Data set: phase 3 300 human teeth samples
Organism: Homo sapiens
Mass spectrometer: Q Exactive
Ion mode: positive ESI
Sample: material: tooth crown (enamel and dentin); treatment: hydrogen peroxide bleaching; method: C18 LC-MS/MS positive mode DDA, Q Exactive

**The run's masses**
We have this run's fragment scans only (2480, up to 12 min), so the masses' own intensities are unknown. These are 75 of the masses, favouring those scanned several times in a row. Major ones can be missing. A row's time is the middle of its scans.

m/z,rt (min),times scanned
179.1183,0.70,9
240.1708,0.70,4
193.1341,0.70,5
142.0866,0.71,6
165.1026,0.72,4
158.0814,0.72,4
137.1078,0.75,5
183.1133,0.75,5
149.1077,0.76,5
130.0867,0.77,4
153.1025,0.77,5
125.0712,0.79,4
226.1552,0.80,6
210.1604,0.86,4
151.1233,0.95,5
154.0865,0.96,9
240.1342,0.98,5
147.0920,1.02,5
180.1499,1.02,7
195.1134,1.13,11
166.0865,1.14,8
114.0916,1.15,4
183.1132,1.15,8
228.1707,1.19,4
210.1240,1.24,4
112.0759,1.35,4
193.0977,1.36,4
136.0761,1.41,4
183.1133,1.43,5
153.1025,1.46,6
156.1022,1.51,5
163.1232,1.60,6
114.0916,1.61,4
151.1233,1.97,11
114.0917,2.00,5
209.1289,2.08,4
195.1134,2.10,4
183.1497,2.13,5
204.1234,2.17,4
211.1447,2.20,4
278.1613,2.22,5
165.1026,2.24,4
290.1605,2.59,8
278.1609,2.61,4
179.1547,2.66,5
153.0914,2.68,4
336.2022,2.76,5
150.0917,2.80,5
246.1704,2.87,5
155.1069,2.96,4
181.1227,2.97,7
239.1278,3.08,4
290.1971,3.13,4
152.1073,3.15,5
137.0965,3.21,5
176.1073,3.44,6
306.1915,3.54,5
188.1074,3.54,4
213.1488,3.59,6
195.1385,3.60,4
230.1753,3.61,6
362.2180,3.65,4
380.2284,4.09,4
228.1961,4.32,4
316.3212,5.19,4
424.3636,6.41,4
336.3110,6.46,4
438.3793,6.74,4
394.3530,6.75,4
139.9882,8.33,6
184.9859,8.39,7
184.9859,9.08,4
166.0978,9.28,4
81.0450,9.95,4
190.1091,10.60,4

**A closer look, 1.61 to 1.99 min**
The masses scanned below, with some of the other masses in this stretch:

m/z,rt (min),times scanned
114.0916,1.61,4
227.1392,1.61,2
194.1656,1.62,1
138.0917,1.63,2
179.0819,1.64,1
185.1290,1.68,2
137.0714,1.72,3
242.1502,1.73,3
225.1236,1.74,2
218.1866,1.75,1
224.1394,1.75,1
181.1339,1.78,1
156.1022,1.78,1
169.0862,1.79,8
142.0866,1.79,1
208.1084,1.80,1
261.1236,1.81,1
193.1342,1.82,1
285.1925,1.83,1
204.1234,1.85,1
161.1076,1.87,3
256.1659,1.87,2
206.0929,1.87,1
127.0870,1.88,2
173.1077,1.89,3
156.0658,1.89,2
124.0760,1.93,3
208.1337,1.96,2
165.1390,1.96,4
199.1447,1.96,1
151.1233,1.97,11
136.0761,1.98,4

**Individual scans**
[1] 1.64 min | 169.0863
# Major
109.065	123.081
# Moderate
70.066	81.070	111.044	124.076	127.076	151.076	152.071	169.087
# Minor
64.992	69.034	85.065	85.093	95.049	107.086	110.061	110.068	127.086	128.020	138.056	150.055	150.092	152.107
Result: Formula only (level 4): C9H12O3, [M+H]+.
Peak assignments:
169.087 = C9H13O3+ (precursor)
151.076 = C9H11O2+ (loss of H2O)
127.076 = C7H11O2+ (loss of C2H2O)
111.044 = C6H7O2+ (loss of C3H6O)
109.065 = C7H9O+ (loss of C2H4O2)
107.086 = C8H11+ (loss of CH2O3)
95.049 = C6H7O+ (loss of C3H6O2)
85.065 = C5H9O+ (loss of C4H4O2)
81.070 = C6H9+ (loss of C3H4O3)
69.034 = C4H5O+

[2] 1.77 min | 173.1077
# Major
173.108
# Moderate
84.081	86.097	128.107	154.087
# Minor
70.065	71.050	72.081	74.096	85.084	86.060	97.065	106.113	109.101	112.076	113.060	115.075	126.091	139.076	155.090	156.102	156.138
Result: Ion formula probably C11H13N2+.

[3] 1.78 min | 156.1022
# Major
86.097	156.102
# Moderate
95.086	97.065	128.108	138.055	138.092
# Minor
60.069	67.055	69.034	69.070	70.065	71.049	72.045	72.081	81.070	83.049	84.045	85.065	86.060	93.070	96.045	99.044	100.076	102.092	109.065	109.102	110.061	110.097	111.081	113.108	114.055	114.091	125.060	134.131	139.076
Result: Composition C8H14NO2+; not identified further.
Peak assignments:
156.102 = C8H14NO2+ (precursor)
139.076 = C8H11O2+ (loss of NH3)
138.092 = C8H12NO+ (loss of H2O)
128.108 = C7H14NO+ (loss of CO)
125.060 = C7H9O2+ (loss of CH5N)
114.091 = C6H12NO+ (loss of C2H2O)
114.055 = C5H8NO2+ (loss of C3H6)
111.081 = C7H11O+ (loss of CH3NO)
110.097 = C7H12N+ (loss of CH2O2)
110.061 = C6H8NO+ (loss of C2H6O)
102.092 = C5H12NO+ (loss of C3H2O)
99.044 = C5H7O2+ (loss of C3H7N)
97.065 = C6H9O+ (loss of C2H5NO)
96.045 = C5H6NO+ (loss of C3H8O)
95.086 = C7H11+ (loss of CH3NO2)
93.070 = C7H9+ (loss of CH5NO2)
86.097 = C5H12N+ (loss of C3H2O2)
85.065 = C5H9O+ (loss of C3H5NO)
84.045 = C4H6NO+ (loss of C4H8O)
81.070 = C6H9+ (loss of C2H5NO2)
70.065 = C4H8N+ (loss of C4H6O2)
69.070 = C5H9+ (loss of C3H5NO2)
69.034 = C4H5O+ (loss of C4H9NO)
67.055 = C5H7+ (loss of C3H7NO2)

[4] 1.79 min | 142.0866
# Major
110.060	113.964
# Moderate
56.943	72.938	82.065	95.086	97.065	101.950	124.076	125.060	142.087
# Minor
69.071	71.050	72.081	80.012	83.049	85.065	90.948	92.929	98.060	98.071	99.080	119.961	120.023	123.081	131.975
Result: C7H12NO2+; most likely C7H11NO2 as [M+H]+. No structure assigned.
Peak assignments:
142.087 = C7H12NO2+ (precursor)
125.060 = C7H9O2+ (loss of NH3)
124.076 = C7H10NO+ (loss of H2O)
110.060 = C6H8NO+ (loss of CH4O)
99.080 = C6H11O+ (loss of HNCO)
98.060 = C5H8NO+ (loss of C2H4O)
97.065 = C6H9O+ (loss of CH3NO)
85.065 = C5H9O+ (loss of C2H3NO)
83.049 = C5H7O+ (loss of C2H5NO)
82.065 = C5H8N+ (loss of C2H4O2)
72.081 = C4H10N+ (loss of C3H2O2)
71.050 = C4H7O+ (loss of C3H5NO)
69.071 = C5H9+ (loss of C2H3NO2)

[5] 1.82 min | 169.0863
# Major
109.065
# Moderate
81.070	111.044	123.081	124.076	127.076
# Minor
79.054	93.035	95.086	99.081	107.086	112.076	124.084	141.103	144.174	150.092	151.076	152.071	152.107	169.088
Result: Composition C9H13O3+; not identified further.
Peak assignments:
151.076 = C9H11O2+ (loss of H2O)
127.076 = C7H11O2+ (loss of C2H2O)
111.044 = C6H7O2+ (loss of C3H6O)
109.065 = C7H9O+ (loss of C2H4O2)
107.086 = C8H11+ (loss of CH2O3)
99.081 = C6H11O+ (loss of C3H2O2)
95.086 = C7H11+ (loss of C2H2O3)
81.070 = C6H9+ (loss of C3H4O3)
79.054 = C6H7+ (loss of C3H6O3)

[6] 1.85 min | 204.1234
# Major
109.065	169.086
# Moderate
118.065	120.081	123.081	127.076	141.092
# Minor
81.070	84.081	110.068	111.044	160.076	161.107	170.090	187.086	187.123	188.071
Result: Neutral losses: H2O + NH3 to 169.086. Candidate ion formulas, none certain: C9H18NO4+ 0.87. Under C9H18NO4+: assigned product ions: 169.086 C9H13O3+, 141.092 C8H13O2+, 127.076 C7H11O2+, 120.081 C8H10N+, 118.065 C8H8N+, 111.044 C6H7O2+, 109.065 C7H9O+, 84.081 C5H10N+, 81.070 C6H9+. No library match.

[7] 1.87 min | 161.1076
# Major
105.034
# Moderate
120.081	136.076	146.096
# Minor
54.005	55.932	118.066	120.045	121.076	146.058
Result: Ion formula probably C10H13N2+. Much of the strong signal is not assigned to this ion.

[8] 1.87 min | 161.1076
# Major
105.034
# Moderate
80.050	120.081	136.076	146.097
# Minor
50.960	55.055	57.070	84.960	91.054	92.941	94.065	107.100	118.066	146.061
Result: Ion formula probably C10H13N2+. Much of the strong signal is not assigned to this ion.

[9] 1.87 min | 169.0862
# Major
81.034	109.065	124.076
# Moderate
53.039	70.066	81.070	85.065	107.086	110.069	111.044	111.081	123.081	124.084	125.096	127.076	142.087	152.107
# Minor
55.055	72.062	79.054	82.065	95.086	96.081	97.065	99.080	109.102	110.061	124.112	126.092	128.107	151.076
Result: Neutral losses: C2H2O to 127.076, CO2 to 125.096, C2H4O2 to 109.065. Fragments with one fitting formula: 127.076 C7H11O2+, 125.096 C8H13O+, 124.076 C7H10NO+, 111.081 C7H11O+, 111.044 C6H7O2+, 109.065 C7H9O+, 107.086 C8H11+, 99.080 C6H11O+, 97.065 C6H9O+, 96.081 C6H10N+, 95.086 C7H11+, 85.065 C5H9O+, 81.070 C6H9+, 81.034 C5H5O+, 79.054 C6H7+, 55.055 C4H7+, 53.039 C4H5+. No formula scored well. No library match.

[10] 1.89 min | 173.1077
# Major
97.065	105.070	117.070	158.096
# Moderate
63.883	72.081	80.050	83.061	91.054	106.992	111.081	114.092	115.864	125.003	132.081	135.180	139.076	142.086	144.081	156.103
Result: Ion formula probably C11H13N2+. This scan alone may not settle the call.

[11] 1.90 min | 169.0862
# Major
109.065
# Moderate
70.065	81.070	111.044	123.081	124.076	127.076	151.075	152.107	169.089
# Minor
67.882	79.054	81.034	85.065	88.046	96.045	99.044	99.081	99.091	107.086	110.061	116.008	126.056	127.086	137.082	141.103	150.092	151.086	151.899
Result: Neutral losses: H2O to 151.075, C2H2O to 127.076, C2H4O2 to 109.065. Fragments with one fitting formula: 127.076 C7H11O2+, 124.076 C7H10NO+, 111.044 C6H7O2+, 109.065 C7H9O+, 99.081 C6H11O+, 85.065 C5H9O+, 81.070 C6H9+, 81.034 C5H5O+. No formula scored well. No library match.

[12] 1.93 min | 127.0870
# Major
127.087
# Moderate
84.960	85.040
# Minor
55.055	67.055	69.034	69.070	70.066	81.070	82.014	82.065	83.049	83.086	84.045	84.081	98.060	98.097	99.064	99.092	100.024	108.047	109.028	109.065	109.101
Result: Ion formula probably C6H11N2O+. May be an in-source fragment.
Peak assignments:
127.087 = C6H11N2O+ (precursor)
99.092 = C5H11N2+ (loss of CO)
98.060 = C5H8NO+ (loss of CH3N)
85.040 = C3H5N2O+ (loss of C3H6)
84.081 = C5H10N+ (loss of HNCO)
84.045 = C4H6NO+ (loss of C2H5N)
83.049 = C5H7O+ (loss of CH4N2)
82.065 = C5H8N+ (loss of CH3NO)
70.066 = C4H8N+ (loss of C2H3NO)
69.070 = C5H9+ (loss of CH2N2O)
69.034 = C4H5O+ (loss of C2H6N2)
67.055 = C5H7+ (loss of CH4N2O)
55.055 = C4H7+ (loss of C2H4N2O)

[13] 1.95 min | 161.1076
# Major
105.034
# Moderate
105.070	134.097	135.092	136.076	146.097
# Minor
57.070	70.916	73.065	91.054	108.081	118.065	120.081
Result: Ion formula probably C10H13N2+. Much of the strong signal is not assigned to this ion.

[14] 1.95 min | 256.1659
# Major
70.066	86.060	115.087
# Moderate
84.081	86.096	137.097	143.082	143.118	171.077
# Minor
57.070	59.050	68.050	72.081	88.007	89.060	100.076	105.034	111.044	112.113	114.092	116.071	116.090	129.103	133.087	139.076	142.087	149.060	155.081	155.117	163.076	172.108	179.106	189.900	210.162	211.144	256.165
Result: Ion formula probably C12H22N3O3+. Class: Carboxylic acids and derivatives.
Peak assignments:
256.165 = C12H22N3O3+ (precursor)
211.144 = C11H19N2O2+ (loss of CH3NO)
172.108 = C7H14N3O2+ (loss of C5H8O)
171.077 = C7H11N2O3+ (loss of C5H11N)
163.076 = C10H11O2+
155.081 = C7H11N2O2+
149.060 = C9H9O2+
143.118 = C7H15N2O+
143.082 = C6H11N2O2+
142.087 = C7H12NO2+
137.097 = C9H13O+
129.103 = C6H13N2O+
116.071 = C5H10NO2+
115.087 = C5H11N2O+
114.092 = C6H12NO+
111.044 = C6H7O2+
105.034 = C7H5O+
86.096 = C5H12N+
86.060 = C4H8NO+
84.081 = C5H10N+
72.081 = C4H10N+
70.066 = C4H8N+
68.050 = C4H6N+

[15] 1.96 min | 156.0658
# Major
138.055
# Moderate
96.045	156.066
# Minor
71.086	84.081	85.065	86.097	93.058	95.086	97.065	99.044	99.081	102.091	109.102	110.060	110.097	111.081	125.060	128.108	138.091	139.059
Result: C7H10NO3+; most likely C7H9NO3 as [M+H]+. No structure assigned.
Chance of each structure for C7H9NO3 [M+H]+:
21% 3-(5-oxo-1,2-dihydropyrrol-4-yl)propanoic acid, O=C(O)CCC1=CCNC1=O
5% 3-(5-methyl-1,3-oxazol-4-yl)propanoic acid, Cc1ocnc1CCC(=O)O
74% not listed
Peak assignments:
156.066 = C7H10NO3+ (precursor)
138.055 = C7H8NO2+ (loss of H2O)
110.060 = C6H8NO+ (loss of CH2O2)
97.065 = C6H9O+ (loss of CHNO2)
96.045 = C5H6NO+ (loss of C2H4O2)

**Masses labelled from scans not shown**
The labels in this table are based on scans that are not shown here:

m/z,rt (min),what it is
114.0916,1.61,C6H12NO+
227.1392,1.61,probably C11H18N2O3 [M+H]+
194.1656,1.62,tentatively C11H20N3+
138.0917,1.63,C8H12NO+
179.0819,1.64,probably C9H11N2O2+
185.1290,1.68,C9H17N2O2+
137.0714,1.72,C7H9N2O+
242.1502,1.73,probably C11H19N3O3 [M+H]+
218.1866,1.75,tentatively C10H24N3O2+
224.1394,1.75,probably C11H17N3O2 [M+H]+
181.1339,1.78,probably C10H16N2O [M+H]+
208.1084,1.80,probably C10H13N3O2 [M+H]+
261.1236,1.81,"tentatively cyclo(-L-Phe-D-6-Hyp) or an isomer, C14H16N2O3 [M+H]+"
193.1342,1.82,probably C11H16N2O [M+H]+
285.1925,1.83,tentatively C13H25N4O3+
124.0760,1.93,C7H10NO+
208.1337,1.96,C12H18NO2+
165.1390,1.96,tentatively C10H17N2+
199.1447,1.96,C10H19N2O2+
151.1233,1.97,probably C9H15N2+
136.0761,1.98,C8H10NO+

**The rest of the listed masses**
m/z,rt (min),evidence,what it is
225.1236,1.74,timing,probably [M+H-NH3]+ of the molecule that gives 242.1502 (C11H19N3O3)
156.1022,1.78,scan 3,C8H14NO2+
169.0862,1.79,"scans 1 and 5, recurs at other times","probably C9H12O3 [M+H]+ (perhaps background, or a peak's tail)"
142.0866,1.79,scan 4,probably C7H11NO2 [M+H]+
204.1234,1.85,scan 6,unknown
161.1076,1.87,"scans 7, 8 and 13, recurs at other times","tentatively C10H13N2+ (the spectrum may be mixed) (perhaps background, or a peak's tail)"
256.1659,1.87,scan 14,tentatively C12H22N3O3+
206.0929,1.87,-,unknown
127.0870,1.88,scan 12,tentatively C6H11N2O+
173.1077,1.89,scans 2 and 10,tentatively C11H13N2+
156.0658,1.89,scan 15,probably C7H9NO3 [M+H]+

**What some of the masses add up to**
- At 1.73 min, 2 masses probably come from one molecule, C11H19N3O3: 242.1502 [M+H]+ and 225.1236 [M+H-NH3]+.